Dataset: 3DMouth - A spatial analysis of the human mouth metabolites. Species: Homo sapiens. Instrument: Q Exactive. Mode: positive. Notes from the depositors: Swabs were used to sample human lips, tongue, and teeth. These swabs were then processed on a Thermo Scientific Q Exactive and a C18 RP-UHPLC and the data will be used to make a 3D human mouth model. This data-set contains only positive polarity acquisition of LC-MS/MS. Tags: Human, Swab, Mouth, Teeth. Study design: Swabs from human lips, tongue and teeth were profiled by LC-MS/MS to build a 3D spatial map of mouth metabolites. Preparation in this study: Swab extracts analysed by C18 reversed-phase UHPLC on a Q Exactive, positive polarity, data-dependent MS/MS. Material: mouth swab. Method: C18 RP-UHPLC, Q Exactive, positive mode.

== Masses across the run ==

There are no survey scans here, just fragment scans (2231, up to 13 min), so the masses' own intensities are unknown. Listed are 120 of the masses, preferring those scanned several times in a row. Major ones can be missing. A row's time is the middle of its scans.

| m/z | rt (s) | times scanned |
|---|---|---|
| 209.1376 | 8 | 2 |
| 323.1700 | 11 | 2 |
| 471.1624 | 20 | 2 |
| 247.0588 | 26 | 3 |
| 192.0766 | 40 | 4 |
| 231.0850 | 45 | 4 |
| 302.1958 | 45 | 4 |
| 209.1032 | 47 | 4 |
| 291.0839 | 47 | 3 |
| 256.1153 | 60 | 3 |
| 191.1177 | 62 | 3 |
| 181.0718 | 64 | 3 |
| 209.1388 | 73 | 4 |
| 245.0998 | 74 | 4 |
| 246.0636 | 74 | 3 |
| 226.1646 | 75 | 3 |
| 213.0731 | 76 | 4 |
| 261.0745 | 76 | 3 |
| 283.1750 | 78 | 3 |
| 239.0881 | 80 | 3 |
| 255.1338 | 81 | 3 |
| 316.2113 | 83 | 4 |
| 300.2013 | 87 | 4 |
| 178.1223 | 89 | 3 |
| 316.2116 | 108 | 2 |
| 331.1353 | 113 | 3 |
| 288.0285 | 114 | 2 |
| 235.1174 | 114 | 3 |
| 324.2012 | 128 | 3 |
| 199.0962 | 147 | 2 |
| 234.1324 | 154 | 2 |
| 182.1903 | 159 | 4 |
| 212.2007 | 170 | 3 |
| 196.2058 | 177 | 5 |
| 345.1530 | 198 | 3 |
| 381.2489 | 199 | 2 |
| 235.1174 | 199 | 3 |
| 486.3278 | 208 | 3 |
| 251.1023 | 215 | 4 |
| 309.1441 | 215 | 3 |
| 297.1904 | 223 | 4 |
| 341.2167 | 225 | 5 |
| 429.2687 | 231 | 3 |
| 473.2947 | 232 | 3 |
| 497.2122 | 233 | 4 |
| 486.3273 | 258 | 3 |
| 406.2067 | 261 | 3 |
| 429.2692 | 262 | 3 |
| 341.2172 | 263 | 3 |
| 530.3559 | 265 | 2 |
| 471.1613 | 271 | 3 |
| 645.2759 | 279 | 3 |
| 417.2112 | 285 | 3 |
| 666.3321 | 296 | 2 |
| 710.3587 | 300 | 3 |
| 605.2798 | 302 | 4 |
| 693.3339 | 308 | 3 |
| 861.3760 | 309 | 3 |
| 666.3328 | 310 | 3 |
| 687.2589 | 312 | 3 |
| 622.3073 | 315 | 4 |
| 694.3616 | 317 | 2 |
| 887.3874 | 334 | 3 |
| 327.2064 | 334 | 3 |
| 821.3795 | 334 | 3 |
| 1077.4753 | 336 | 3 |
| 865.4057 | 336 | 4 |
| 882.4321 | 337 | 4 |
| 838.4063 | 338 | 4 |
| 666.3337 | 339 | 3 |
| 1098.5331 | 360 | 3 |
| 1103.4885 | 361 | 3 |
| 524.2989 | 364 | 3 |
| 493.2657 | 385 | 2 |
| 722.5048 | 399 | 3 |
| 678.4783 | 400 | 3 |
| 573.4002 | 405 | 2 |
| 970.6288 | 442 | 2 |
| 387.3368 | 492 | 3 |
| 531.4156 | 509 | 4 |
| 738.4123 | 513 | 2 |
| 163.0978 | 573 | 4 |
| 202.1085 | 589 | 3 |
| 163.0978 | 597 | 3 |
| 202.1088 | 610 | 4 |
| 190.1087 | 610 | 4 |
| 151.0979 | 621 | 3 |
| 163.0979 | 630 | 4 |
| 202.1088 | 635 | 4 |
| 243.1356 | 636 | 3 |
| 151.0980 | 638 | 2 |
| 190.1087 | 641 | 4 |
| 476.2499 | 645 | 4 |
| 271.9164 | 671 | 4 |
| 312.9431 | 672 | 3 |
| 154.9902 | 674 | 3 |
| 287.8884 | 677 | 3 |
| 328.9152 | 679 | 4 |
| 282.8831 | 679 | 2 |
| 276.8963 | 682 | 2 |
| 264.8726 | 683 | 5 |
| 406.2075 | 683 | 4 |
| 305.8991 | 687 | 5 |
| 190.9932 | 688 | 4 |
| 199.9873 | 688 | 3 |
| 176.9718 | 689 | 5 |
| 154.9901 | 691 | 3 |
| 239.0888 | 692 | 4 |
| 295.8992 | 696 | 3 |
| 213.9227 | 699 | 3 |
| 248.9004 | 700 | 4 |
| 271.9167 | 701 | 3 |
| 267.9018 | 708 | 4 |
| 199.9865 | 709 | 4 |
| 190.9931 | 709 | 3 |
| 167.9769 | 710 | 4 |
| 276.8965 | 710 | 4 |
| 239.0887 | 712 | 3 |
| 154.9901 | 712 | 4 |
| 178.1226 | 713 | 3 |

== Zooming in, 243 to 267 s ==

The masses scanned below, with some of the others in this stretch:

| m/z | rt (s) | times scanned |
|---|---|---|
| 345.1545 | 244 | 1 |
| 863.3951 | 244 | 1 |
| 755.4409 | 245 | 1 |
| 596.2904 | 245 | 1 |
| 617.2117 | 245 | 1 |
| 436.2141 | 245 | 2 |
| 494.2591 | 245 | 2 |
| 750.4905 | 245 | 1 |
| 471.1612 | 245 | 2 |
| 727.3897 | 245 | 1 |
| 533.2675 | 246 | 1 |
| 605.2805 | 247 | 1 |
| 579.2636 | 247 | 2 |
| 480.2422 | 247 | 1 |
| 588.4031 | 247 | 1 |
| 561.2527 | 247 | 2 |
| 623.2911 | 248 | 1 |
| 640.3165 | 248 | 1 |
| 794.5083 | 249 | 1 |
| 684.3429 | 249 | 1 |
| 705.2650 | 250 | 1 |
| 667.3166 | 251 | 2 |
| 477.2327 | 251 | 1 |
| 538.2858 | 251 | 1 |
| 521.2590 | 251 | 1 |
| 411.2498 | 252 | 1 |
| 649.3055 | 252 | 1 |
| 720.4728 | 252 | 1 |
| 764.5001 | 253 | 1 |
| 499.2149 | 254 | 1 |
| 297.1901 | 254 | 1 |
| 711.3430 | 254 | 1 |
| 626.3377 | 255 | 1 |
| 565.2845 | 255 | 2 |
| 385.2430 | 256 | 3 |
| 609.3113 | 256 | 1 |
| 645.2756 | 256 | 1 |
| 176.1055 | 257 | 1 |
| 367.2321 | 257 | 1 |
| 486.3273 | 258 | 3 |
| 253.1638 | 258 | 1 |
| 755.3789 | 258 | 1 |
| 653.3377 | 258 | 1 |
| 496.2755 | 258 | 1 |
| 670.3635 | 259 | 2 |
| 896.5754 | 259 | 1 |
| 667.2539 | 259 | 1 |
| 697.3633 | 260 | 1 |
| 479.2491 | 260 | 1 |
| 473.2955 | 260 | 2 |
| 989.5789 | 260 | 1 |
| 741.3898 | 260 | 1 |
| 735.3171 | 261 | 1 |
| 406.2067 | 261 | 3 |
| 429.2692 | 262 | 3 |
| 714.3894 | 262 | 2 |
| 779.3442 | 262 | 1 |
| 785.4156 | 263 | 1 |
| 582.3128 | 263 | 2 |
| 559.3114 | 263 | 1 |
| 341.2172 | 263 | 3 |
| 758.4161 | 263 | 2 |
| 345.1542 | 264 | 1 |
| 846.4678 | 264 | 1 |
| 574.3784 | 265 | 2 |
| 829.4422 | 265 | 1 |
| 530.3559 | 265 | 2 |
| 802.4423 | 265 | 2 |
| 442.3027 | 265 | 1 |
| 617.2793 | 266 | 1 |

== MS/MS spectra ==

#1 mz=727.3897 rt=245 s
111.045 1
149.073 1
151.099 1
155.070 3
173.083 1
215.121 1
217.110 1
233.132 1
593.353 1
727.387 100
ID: Ion formula probably C32H64KO15+. This ion alone may not settle the call. Confidence 0.62.
Annotated peaks:
  727.387 = C32H64KO15+ (precursor)
  593.353 = C29H53O12+
  215.121 = C13H20K+
  149.073 = C8H14K+
  111.045 = C6H7O2+

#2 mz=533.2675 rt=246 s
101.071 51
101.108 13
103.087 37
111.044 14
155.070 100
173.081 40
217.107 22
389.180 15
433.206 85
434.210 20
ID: By mass alone: 103.087 C4H11N2O+, 101.108 C5H13N2+, 101.071 C4H9N2O+.

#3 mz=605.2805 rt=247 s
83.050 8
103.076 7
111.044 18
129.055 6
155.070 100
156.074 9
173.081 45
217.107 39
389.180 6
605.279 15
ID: Likely formula C28H44O14 ([M+H]+, ion C28H45O14+). Confidence 0.71.
Annotated peaks:
  605.279 = C28H45O14+ (precursor)
  389.180 = C18H29O9+
  217.107 = C10H17O5+
  129.055 = C6H9O3+
  111.044 = C6H7O2+
  103.076 = C5H11O2+
  83.050 = C5H7O+

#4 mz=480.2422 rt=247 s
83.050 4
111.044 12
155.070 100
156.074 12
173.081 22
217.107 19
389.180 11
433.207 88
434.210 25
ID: Ion formula probably C21H38NO11+. Confidence 0.60.
Annotated peaks:
  433.207 = C20H33O10+ (CH5NO lost)
  389.180 = C18H29O9+ (C3H9NO2 lost)
  217.107 = C10H17O5+
  111.044 = C6H7O2+
  83.050 = C5H7O+

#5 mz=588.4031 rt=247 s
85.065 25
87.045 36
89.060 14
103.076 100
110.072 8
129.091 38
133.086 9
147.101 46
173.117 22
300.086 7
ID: By mass alone: 89.060 C4H9O2+, 87.045 C4H7O2+.

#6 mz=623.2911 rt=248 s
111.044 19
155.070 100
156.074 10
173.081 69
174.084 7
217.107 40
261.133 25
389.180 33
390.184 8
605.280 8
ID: Likely formula C28H46O15 ([M+H]+, ion C28H47O15+). Confidence 0.79.
Annotated peaks:
  605.280 = C28H45O14+ (H2O lost)
  389.180 = C18H29O9+
  261.133 = C12H21O6+
  217.107 = C10H17O5+
  111.044 = C6H7O2+

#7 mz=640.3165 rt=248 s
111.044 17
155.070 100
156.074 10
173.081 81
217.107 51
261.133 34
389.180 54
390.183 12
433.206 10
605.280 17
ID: Elutes with scan 6, and together they fit one molecule, C28H46O15, as [M+H]+ there and [M+NH4]+ here. The ion is then C28H50NO15+.
Annotated peaks:
  605.280 = C28H45O14+ (H2O + NH3 lost)
  433.206 = C20H33O10+
  389.180 = C18H29O9+
  261.133 = C12H21O6+
  217.107 = C10H17O5+
  111.044 = C6H7O2+

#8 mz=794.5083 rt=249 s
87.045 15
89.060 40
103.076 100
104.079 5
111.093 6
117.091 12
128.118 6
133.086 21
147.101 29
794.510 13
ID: Ion formula probably C36H76NO17+. Confidence 0.78.
Possible structures for C36H72O17 [M+NH4]+ (probability):
  C=CCOCCOCCOCCOCCOCCOCCOCCOCCOCCOCCOCCOCCOCCOCCOCCOCCOC (39%)
  C=COCCCOCCOCCOCCOCCOCCOCCOCCOCCOCCOCCOCCOCCOCCOCCOCCOC (6%)
  something else (55%)
Annotated peaks:
  794.510 = C36H76NO17+ (precursor)
  147.101 = C7H15O3+
  117.091 = C6H13O2+
  103.076 = C5H11O2+
  89.060 = C4H9O2+
  87.045 = C4H7O2+

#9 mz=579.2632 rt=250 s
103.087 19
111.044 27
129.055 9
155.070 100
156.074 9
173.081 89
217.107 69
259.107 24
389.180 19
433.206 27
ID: Likely formula C26H42O14 ([M+H]+, ion C26H43O14+). Confidence 0.70.
Possible structures for C26H42O14 [M+H]+ (probability):
  O=C(O)CCCCC(=O)OCCOCCOC(=O)CCCCC(=O)OCCOCCOC(=O)CCCCC(=O)O (in silico) (18%)
  something else (82%)
Annotated peaks:
  433.206 = C20H33O10+ (C6H10O4 lost)
  389.180 = C18H29O9+ (C8H14O5 lost)
  217.107 = C10H17O5+
  129.055 = C6H9O3+
  111.044 = C6H7O2+

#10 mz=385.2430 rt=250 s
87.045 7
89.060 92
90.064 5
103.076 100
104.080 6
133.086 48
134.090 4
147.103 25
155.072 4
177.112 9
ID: Tentatively COCCOCCOCCOCCOCCOCCOCCOCCO (C17H36O9, [M+H]+). Confidence 0.53. Class: Organooxygen compounds.
Possible structures for C17H36O9 [M+H]+ (probability):
  COCCOCCOCCOCCOCCOCCOCCOCCO (53%)
  something else (47%)
Annotated peaks:
  177.112 = C8H17O4+
  103.076 = C5H11O2+
  89.060 = C4H9O2+
  87.045 = C4H7O2+

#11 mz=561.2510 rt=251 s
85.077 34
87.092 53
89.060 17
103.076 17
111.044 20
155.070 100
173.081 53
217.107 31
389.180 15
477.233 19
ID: Comes out with scan 9, and together they fit one molecule, C26H42O14, as [M+H]+ there and [M+H-H2O]+ here. The ion is then C26H41O13+.
Annotated peaks:
  477.233 = C22H37O11+ (C4H4O2 lost)
  389.180 = C18H29O9+ (C8H12O4 lost)
  217.107 = C10H17O5+
  111.044 = C6H7O2+
  103.076 = C5H11O2+
  89.060 = C4H9O2+

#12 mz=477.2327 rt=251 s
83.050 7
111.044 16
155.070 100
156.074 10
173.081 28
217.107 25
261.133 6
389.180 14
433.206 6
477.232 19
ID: Likely formula C22H36O11 ([M+H]+, ion C22H37O11+). Confidence 0.79.
Possible structures for C22H36O11 [M+H]+ (probability):
  O=C1CCCCC(=O)OCCOCCOC(=O)CCCCC(=O)OCCOCCOCCO1 (in silico) (20%)
  something else (80%)
Annotated peaks:
  477.232 = C22H37O11+ (precursor)
  433.206 = C20H33O10+ (C2H4O lost)
  389.180 = C18H29O9+ (C4H8O2 lost)
  261.133 = C12H21O6+
  217.107 = C10H17O5+
  111.044 = C6H7O2+
  83.050 = C5H7O+

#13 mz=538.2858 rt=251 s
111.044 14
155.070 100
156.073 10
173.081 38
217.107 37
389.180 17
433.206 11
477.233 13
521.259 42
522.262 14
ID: Likely formula C24H40O12 ([M+NH4]+, ion C24H44NO12+). Confidence 0.88. Class: Carboxylic acids and derivatives.
Annotated peaks:
  521.259 = C24H41O12+ (NH3 lost)
  477.233 = C22H37O11+ (C2H7NO lost)
  433.206 = C20H33O10+ (C4H11NO2 lost)
  389.180 = C18H29O9+ (C6H15NO3 lost)
  217.107 = C10H17O5+
  111.044 = C6H7O2+

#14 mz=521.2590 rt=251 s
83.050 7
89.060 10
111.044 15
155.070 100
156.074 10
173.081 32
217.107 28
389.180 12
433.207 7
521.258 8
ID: Comes out with scan 13, and together they fit one molecule, C24H40O12, as [M+NH4]+ there and [M+H]+ here. The ion is then C24H41O12+.
Annotated peaks:
  521.258 = C24H41O12+ (precursor)
  433.207 = C20H33O10+ (C4H8O2 lost)
  389.180 = C18H29O9+ (C6H12O3 lost)
  217.107 = C10H17O5+
  111.044 = C6H7O2+
  89.060 = C4H9O2+
  83.050 = C5H7O+

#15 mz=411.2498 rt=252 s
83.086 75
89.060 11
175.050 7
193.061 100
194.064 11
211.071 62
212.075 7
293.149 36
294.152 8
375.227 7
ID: Ranked ion formulas (unconfirmed): C21H35N2O6+, score 0.64. Top candidate: [M+H]+ of C21H34N2O6. Assuming C21H35N2O6+: assigned product ions: 375.227 C21H31N2O4+, 293.149 C15H21N2O4+, 211.071 C9H11N2O4+, 193.061 C9H9N2O3+, 175.050 C9H7N2O2+, 83.086 C6H11+.

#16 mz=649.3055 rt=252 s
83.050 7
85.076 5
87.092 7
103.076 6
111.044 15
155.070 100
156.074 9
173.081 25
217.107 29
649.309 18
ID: Ion formula probably C30H49O15+. Confidence 0.66.
Possible structures for C30H48O15 [M+H]+ (probability):
  O=C1CCCCC(=O)OCCOCCOC(=O)CCCCC(=O)OCCOCCOC(=O)CCCCC(=O)OCCOCCO1 (in silico) (22%)
  something else (78%)
Annotated peaks:
  649.309 = C30H49O15+ (precursor)
  217.107 = C10H17O5+
  111.044 = C6H7O2+
  103.076 = C5H11O2+
  83.050 = C5H7O+

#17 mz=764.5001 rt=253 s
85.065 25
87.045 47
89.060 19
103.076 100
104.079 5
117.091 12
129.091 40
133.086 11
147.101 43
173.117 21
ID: Likely formula C35H70O16 ([M+NH4]+, ion C35H74NO16+). Confidence 0.85.
Annotated peaks:
  173.117 = C9H17O3+
  147.101 = C7H15O3+
  129.091 = C7H13O2+
  117.091 = C6H13O2+
  103.076 = C5H11O2+
  89.060 = C4H9O2+
  87.045 = C4H7O2+
  85.065 = C5H9O+

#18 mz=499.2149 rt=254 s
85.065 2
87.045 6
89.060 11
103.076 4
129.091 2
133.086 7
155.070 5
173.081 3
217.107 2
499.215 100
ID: Elutes with scan 12, and together they fit one molecule, C22H36O11, as [M+H]+ there and [M+Na]+ here. So this ion is probably C22H36NaO11+.
Annotated peaks:
  499.215 = C22H36NaO11+ (precursor)
  217.107 = C10H17O5+
  129.091 = C7H13O2+
  103.076 = C5H11O2+
  89.060 = C4H9O2+
  87.045 = C4H7O2+
  85.065 = C5H9O+

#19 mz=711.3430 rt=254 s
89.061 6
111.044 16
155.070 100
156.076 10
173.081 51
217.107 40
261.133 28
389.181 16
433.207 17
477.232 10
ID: Ion formula probably C32H55O17+. Confidence 0.55.
Annotated peaks:
  477.232 = C22H37O11+
  433.207 = C20H33O10+
  389.181 = C18H29O9+
  261.133 = C12H21O6+
  217.107 = C10H17O5+
  111.044 = C6H7O2+
  89.061 = C4H9O2+

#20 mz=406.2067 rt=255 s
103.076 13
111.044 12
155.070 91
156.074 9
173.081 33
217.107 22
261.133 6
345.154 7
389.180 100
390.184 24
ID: [M+NH4]+ of C18H28O9; a weak lead is 1,4,7,14,17-pentaoxacyclotricosane-8,13,18,23-tetrone, O=C1CCCCC(=O)OCCOC(=O)CCCCC(=O)OCCOCCO1 or something close to it. Confidence 0.51.
Possible structures for C18H28O9 [M+NH4]+ (probability):
  1,4,7,14,17-pentaoxacyclotricosane-8,13,18,23-tetrone, O=C1CCCCC(=O)OCCOC(=O)CCCCC(=O)OCCOCCO1 (36%)
  something else (64%)
Annotated peaks:
  389.180 = C18H29O9+ (NH3 lost)
  345.154 = C16H25O8+ (C2H7NO lost)
  261.133 = C12H21O6+ (C6H11NO3 lost)
  217.107 = C10H17O5+ (C8H15NO4 lost)
  111.044 = C6H7O2+
  103.076 = C5H11O2+

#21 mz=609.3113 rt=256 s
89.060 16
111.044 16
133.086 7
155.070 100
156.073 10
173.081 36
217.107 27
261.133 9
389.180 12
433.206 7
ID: Ion formula probably C28H49O14+. Confidence 0.85.
Annotated peaks:
  433.206 = C20H33O10+ (C8H16O4 lost)
  389.180 = C18H29O9+
  261.133 = C12H21O6+
  217.107 = C10H17O5+
  111.044 = C6H7O2+
  89.060 = C4H9O2+

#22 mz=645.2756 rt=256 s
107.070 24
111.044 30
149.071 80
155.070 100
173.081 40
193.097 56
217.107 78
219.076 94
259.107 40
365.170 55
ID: By mass alone: 107.070 C4H11O3+.

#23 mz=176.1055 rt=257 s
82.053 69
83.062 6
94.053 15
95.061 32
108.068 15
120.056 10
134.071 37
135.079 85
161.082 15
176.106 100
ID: By mass alone: 83.062 C4H7N2+.

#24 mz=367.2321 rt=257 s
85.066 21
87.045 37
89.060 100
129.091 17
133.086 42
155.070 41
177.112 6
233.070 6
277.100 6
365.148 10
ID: Likely formula C17H34O8 ([M+H]+, ion C17H35O8+). Confidence 0.84. Class: Organooxygen compounds.
Possible structures for C17H34O8 [M+H]+ (probability):
  C=CCOCCOCCOCCOCCOCCOCCOCCO (20%)
  C=C(C)OCCOCCOCCOCCOCCOCCOCCO (10%)
  something else (70%)
Annotated peaks:
  177.112 = C8H17O4+ (C9H18O4 lost)
  129.091 = C7H13O2+
  89.060 = C4H9O2+
  87.045 = C4H7O2+
  85.066 = C5H9O+

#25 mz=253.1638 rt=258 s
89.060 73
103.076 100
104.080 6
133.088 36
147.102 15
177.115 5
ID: [M+H]+ of C11H24O6; probably 2,5,8,11,14-Pentaoxahexadecan-16-ol, COCCOCCOCCOCCOCCO or a near isomer. Confidence 0.84. Class: Organooxygen compounds.
Possible structures for C11H24O6 [M+H]+ (probability):
  2,5,8,11,14-Pentaoxahexadecan-16-ol, COCCOCCOCCOCCOCCO (48%)
  something else (52%)
Annotated peaks:
  147.102 = C7H15O3+ (C4H10O3 lost)
  103.076 = C5H11O2+ (C6H14O4 lost)
  89.060 = C4H9O2+ (C7H16O4 lost)

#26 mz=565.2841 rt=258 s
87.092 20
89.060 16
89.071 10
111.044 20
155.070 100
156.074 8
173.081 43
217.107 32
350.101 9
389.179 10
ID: Likely formula C26H44O13 ([M+H]+, ion C26H45O13+). Confidence 0.89. Class: Carboxylic acids and derivatives.
Annotated peaks:
  389.179 = C18H29O9+ (C8H16O4 lost)
  217.107 = C10H17O5+
  111.044 = C6H7O2+
  89.060 = C4H9O2+

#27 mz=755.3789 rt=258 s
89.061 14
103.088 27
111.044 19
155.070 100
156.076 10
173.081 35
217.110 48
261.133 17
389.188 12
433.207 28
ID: By mass alone: 89.061 C4H9O2+.

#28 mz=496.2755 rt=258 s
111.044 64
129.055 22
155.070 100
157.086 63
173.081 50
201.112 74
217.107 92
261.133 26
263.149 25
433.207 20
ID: Ion formula probably C22H42NO11+. Confidence 0.55.
Annotated peaks:
  433.207 = C20H33O10+
  263.149 = C12H23O6+
  261.133 = C12H21O6+
  217.107 = C10H17O5+
  201.112 = C10H17O4+
  157.086 = C8H13O3+
  129.055 = C6H9O3+
  111.044 = C6H7O2+

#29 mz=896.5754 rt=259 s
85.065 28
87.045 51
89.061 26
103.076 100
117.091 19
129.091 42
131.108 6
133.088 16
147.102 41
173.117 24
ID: By mass alone: 131.108 C7H15O2+, 89.061 C4H9O2+, 87.045 C4H7O2+. Commonly read as 89.061 (polyethylene glycol unit), though other structures fit.

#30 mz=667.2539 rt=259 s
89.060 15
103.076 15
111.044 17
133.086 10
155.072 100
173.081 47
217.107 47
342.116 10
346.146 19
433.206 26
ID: By mass alone: 89.060 C4H9O2+.

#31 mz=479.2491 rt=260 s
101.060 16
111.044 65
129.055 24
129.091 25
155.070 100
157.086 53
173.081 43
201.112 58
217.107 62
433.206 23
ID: Likely formula C22H38O11 ([M+H]+, ion C22H39O11+). Confidence 0.79.
Possible structures for C22H38O11 [M+H]+ (probability):
  CCOC(=O)CCCCC(=O)OCCOCCOCCOC(=O)CCCCC(=O)OCCO (in silico) (7%)
  CCOC(=O)CCCCC(=O)OCCOCCOC(=O)CCCCC(=O)OCCOCCO (in silico) (3%)
  something else (90%)
Annotated peaks:
  433.206 = C20H33O10+ (C2H6O lost)
  217.107 = C10H17O5+
  201.112 = C10H17O4+
  157.086 = C8H13O3+
  129.091 = C7H13O2+
  129.055 = C6H9O3+
  111.044 = C6H7O2+
  101.060 = C5H9O2+

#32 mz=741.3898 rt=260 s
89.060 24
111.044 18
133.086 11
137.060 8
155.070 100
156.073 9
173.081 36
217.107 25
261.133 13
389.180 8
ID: By mass alone: 89.060 C4H9O2+. Commonly read as 89.060 (polyethylene glycol unit), though other structures fit. Ranked ion formulas (unconfirmed): C34H61O17+, score 0.29.

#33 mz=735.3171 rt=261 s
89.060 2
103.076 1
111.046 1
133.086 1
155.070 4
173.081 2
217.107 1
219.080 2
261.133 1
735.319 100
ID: Ion formula probably C32H56KO16+. This ion alone may not settle the call. Confidence 0.59.
Annotated peaks:
  735.319 = C32H56KO16+ (precursor)
  261.133 = C12H21O6+
  217.107 = C10H17O5+
  111.046 = C6H7O2+
  103.076 = C5H11O2+
  89.060 = C4H9O2+

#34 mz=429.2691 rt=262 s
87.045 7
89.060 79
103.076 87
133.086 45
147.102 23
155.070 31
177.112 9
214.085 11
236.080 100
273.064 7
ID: Likely formula C19H40O10 ([M+H]+, ion C19H41O10+). Confidence 0.99. Class: Organooxygen compounds.
Possible structures for C19H40O10 [M+H]+ (probability):
  nonaethylene glycol monomethyl ether, COCCOCCOCCOCCOCCOCCOCCOCCOCCO (23%)
  something else (77%)
Annotated peaks:
  214.085 = C10H14O5+•
  177.112 = C8H17O4+
  147.102 = C7H15O3+
  103.076 = C5H11O2+
  89.060 = C4H9O2+
  87.045 = C4H7O2+

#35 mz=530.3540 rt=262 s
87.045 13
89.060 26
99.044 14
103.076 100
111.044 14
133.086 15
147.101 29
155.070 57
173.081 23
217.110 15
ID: Ion formula probably C24H52NO11+. Confidence 0.65.
Annotated peaks:
  217.110 = C13H15NO2+•
  147.101 = C7H15O3+
  111.044 = C6H7O2+
  103.076 = C5H11O2+
  99.044 = C5H7O2+
  89.060 = C4H9O2+
  87.045 = C4H7O2+

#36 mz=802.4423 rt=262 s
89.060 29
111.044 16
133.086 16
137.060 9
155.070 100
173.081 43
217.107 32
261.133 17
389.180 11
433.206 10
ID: Ion formula probably C36H68NO18+. Confidence 0.81.
Annotated peaks:
  433.206 = C20H33O10+
  389.180 = C18H29O9+
  261.133 = C12H21O6+
  217.107 = C10H17O5+
  137.060 = C8H9O2+
  111.044 = C6H7O2+
  89.060 = C4H9O2+

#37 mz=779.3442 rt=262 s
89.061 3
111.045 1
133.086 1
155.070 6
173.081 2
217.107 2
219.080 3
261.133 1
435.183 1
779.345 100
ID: By mass alone: 111.045 C6H7O2+, 89.061 C4H9O2+. Commonly read as 89.061 (polyethylene glycol unit), though other structures fit.

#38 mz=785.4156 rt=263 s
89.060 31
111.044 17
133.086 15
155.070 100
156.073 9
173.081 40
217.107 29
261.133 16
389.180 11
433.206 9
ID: Ion formula probably C36H65O18+. This ion alone may not settle the call. Confidence 0.77.
Annotated peaks:
  433.206 = C20H33O10+
  389.180 = C18H29O9+
  261.133 = C12H21O6+
  217.107 = C10H17O5+
  111.044 = C6H7O2+
  89.060 = C4H9O2+

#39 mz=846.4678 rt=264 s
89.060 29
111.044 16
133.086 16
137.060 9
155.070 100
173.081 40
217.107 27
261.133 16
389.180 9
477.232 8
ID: Ion formula probably C38H72NO19+. Confidence 0.53.
Annotated peaks:
  477.232 = C22H37O11+
  389.180 = C18H29O9+
  261.133 = C12H21O6+
  217.107 = C10H17O5+
  137.060 = C8H9O2+
  111.044 = C6H7O2+
  89.060 = C4H9O2+

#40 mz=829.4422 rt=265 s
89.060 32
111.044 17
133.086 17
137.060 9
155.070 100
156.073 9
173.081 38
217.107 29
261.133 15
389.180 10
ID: By mass alone: 89.060 C4H9O2+. Commonly read as 89.060 (polyethylene glycol unit), though other structures fit.

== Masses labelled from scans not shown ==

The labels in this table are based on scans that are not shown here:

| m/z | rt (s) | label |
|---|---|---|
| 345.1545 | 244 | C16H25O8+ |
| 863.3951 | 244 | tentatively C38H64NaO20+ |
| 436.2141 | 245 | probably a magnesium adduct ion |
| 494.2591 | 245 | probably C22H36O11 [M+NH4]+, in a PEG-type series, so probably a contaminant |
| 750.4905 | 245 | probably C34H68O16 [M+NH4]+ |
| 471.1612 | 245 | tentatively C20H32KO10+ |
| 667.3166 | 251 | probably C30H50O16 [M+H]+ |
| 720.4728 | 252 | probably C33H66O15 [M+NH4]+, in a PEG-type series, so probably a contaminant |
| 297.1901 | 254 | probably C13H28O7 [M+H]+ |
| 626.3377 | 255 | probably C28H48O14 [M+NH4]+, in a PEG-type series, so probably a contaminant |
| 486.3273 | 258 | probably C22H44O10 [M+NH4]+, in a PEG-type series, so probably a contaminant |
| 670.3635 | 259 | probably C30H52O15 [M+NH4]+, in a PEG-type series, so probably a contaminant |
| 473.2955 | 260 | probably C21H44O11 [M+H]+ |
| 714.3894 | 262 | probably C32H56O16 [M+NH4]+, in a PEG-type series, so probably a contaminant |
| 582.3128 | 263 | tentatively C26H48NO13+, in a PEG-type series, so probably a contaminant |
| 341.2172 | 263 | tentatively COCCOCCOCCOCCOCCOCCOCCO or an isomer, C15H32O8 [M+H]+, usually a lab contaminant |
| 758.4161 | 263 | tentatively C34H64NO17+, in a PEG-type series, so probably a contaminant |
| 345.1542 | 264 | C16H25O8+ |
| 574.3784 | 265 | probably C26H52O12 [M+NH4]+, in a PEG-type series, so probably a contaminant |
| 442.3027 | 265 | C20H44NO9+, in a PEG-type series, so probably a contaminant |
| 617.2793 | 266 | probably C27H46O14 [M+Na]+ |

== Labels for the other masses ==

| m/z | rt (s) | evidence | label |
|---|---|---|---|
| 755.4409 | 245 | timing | probably [M+Na]+ of the molecule that gives 750.4905 (C34H68O16) |
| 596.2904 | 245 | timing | probably [M+NH4]+ of the molecule that gives 579.2636 (C26H42O14) |
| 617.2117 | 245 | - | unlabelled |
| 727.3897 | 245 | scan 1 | tentatively C32H64KO15+, in a PEG-type series, so probably a contaminant |
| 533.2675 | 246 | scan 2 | unlabelled |
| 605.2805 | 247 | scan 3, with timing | probably [M+H-H2O]+ of the molecule that gives 623.2911 (C28H46O15) |
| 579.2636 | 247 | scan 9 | probably C26H42O14 [M+H]+ |
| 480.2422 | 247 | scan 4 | tentatively C21H38NO11+ |
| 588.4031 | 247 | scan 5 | unlabelled |
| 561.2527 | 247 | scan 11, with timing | probably [M+H-H2O]+ of the molecule that gives 579.2636 (C26H42O14) |
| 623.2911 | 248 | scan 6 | probably C28H46O15 [M+H]+ |
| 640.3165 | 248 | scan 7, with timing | probably [M+NH4]+ of the molecule that gives 623.2911 (C28H46O15) |
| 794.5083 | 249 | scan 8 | tentatively C36H76NO17+ |
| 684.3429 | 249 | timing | probably [M+NH4]+ of the molecule that gives 667.3166 (C30H50O16) |
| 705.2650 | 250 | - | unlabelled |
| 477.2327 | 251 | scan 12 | probably C22H36O11 [M+H]+, in a PEG-type series, so probably a contaminant |
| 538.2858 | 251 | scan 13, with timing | probably [M+NH4]+ of the molecule that gives 521.2590 (C24H40O12), in a PEG-type series, so probably a contaminant |
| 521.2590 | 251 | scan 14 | probably C24H40O12 [M+H]+, in a PEG-type series, so probably a contaminant |
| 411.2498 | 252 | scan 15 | unlabelled |
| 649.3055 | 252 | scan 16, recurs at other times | tentatively C30H49O15+ (perhaps background, or a peak's tail) |
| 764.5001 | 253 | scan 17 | probably C35H70O16 [M+NH4]+, in a PEG-type series, so probably a contaminant |
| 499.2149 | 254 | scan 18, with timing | probably [M+Na]+ of the molecule that gives 477.2327 (C22H36O11), in a PEG-type series, so probably a contaminant |
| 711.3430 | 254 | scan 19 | tentatively C32H55O17+ |
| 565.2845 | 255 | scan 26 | probably C26H44O13 [M+H]+, in a PEG-type series, so probably a contaminant |
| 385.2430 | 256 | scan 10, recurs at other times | tentatively COCCOCCOCCOCCOCCOCCOCCOCCO, C17H36O9 [M+H]+, usually a lab contaminant (perhaps background, or a peak's tail) |
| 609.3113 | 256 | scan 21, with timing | probably [M+H]+ of the molecule that gives 626.3377 (C28H48O14), in a PEG-type series, so probably a contaminant |
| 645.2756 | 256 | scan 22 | unlabelled |
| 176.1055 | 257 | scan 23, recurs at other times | unlabelled (perhaps background, or a peak's tail) |
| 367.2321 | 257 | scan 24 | probably C17H34O8 [M+H]+ |
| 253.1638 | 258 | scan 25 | likely 2,5,8,11,14-Pentaoxahexadecan-16-ol or an isomer, C11H24O6 [M+H]+, usually a lab contaminant |
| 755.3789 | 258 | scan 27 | unlabelled |
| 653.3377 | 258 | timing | probably [M+H]+ of the molecule that gives 670.3635 (C30H52O15), in a PEG-type series, so probably a contaminant |
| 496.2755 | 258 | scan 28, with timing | probably [M+NH4]+ of the molecule that gives 479.2491 (C22H38O11) |
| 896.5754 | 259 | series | probably a PEG-type polymer or detergent, in a series 44.026 Da apart in neutral mass |
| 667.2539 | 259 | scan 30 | unlabelled |
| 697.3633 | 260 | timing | probably [M+H]+ of the molecule that gives 714.3894 (C32H56O16), in a PEG-type series, so probably a contaminant |
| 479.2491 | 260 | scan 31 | probably C22H38O11 [M+H]+ |
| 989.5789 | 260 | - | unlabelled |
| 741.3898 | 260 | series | probably a PEG-type polymer or detergent, in a series 44.026 Da apart in neutral mass |
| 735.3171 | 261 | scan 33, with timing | probably [M+K]+ of the molecule that gives 714.3894 (C32H56O16), in a PEG-type series, so probably a contaminant |
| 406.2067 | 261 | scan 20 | tentatively 1,4,7,14,17-pentaoxacyclotricosane-8,13,18,23-tetrone or an isomer, C18H28O9 [M+NH4]+, usually a lab contaminant |
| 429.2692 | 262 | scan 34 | probably C19H40O10 [M+H]+ |
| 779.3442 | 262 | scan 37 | unlabelled |
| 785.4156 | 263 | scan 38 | tentatively C36H65O18+, in a PEG-type series, so probably a contaminant |
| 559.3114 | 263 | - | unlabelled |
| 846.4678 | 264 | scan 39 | tentatively C38H72NO19+, in a PEG-type series, so probably a contaminant |
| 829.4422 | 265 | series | probably a PEG-type polymer or detergent, in a series 44.026 Da apart in neutral mass |
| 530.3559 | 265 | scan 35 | tentatively C24H52NO11+, in a PEG-type series, so probably a contaminant |
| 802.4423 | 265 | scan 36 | tentatively C36H68NO18+, in a PEG-type series, so probably a contaminant |

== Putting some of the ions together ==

- At 245 s, 2 masses probably come from one molecule, C34H68O16: 750.4905 [M+NH4]+ and 755.4409 [M+Na]+.
- At 247 s, 3 masses probably come from one molecule, C26H42O14: 579.2636 [M+H]+, 596.2904 [M+NH4]+ and 561.2527 [M+H-H2O]+.
- At 248 s, 3 masses probably come from one molecule, C28H46O15: 623.2911 [M+H]+, 640.3165 [M+NH4]+ and 605.2805 [M+H-H2O]+.
- At 251 s, 2 masses probably come from one molecule, C30H50O16: 667.3166 [M+H]+ and 684.3429 [M+NH4]+.
- At 251 s, 2 masses probably come from one molecule, C22H36O11, in a PEG-type series, so probably a contaminant: 477.2327 [M+H]+ and 499.2149 [M+Na]+.
- At 251 s, 2 masses probably come from one molecule, C24H40O12, in a PEG-type series, so probably a contaminant: 521.2590 [M+H]+ and 538.2858 [M+NH4]+.
- At 255 s, 2 masses probably come from one molecule, C28H48O14, in a PEG-type series, so probably a contaminant: 626.3377 [M+NH4]+ and 609.3113 [M+H]+.
- At 259 s, 2 masses probably come from one molecule, C30H52O15, in a PEG-type series, so probably a contaminant: 670.3635 [M+NH4]+ and 653.3377 [M+H]+.
- At 260 s, 2 masses probably come from one molecule, C22H38O11: 479.2491 [M+H]+ and 496.2755 [M+NH4]+.
- At 262 s, 3 masses probably come from one molecule, C32H56O16, in a PEG-type series, so probably a contaminant: 714.3894 [M+NH4]+, 697.3633 [M+H]+ and 735.3171 [M+K]+.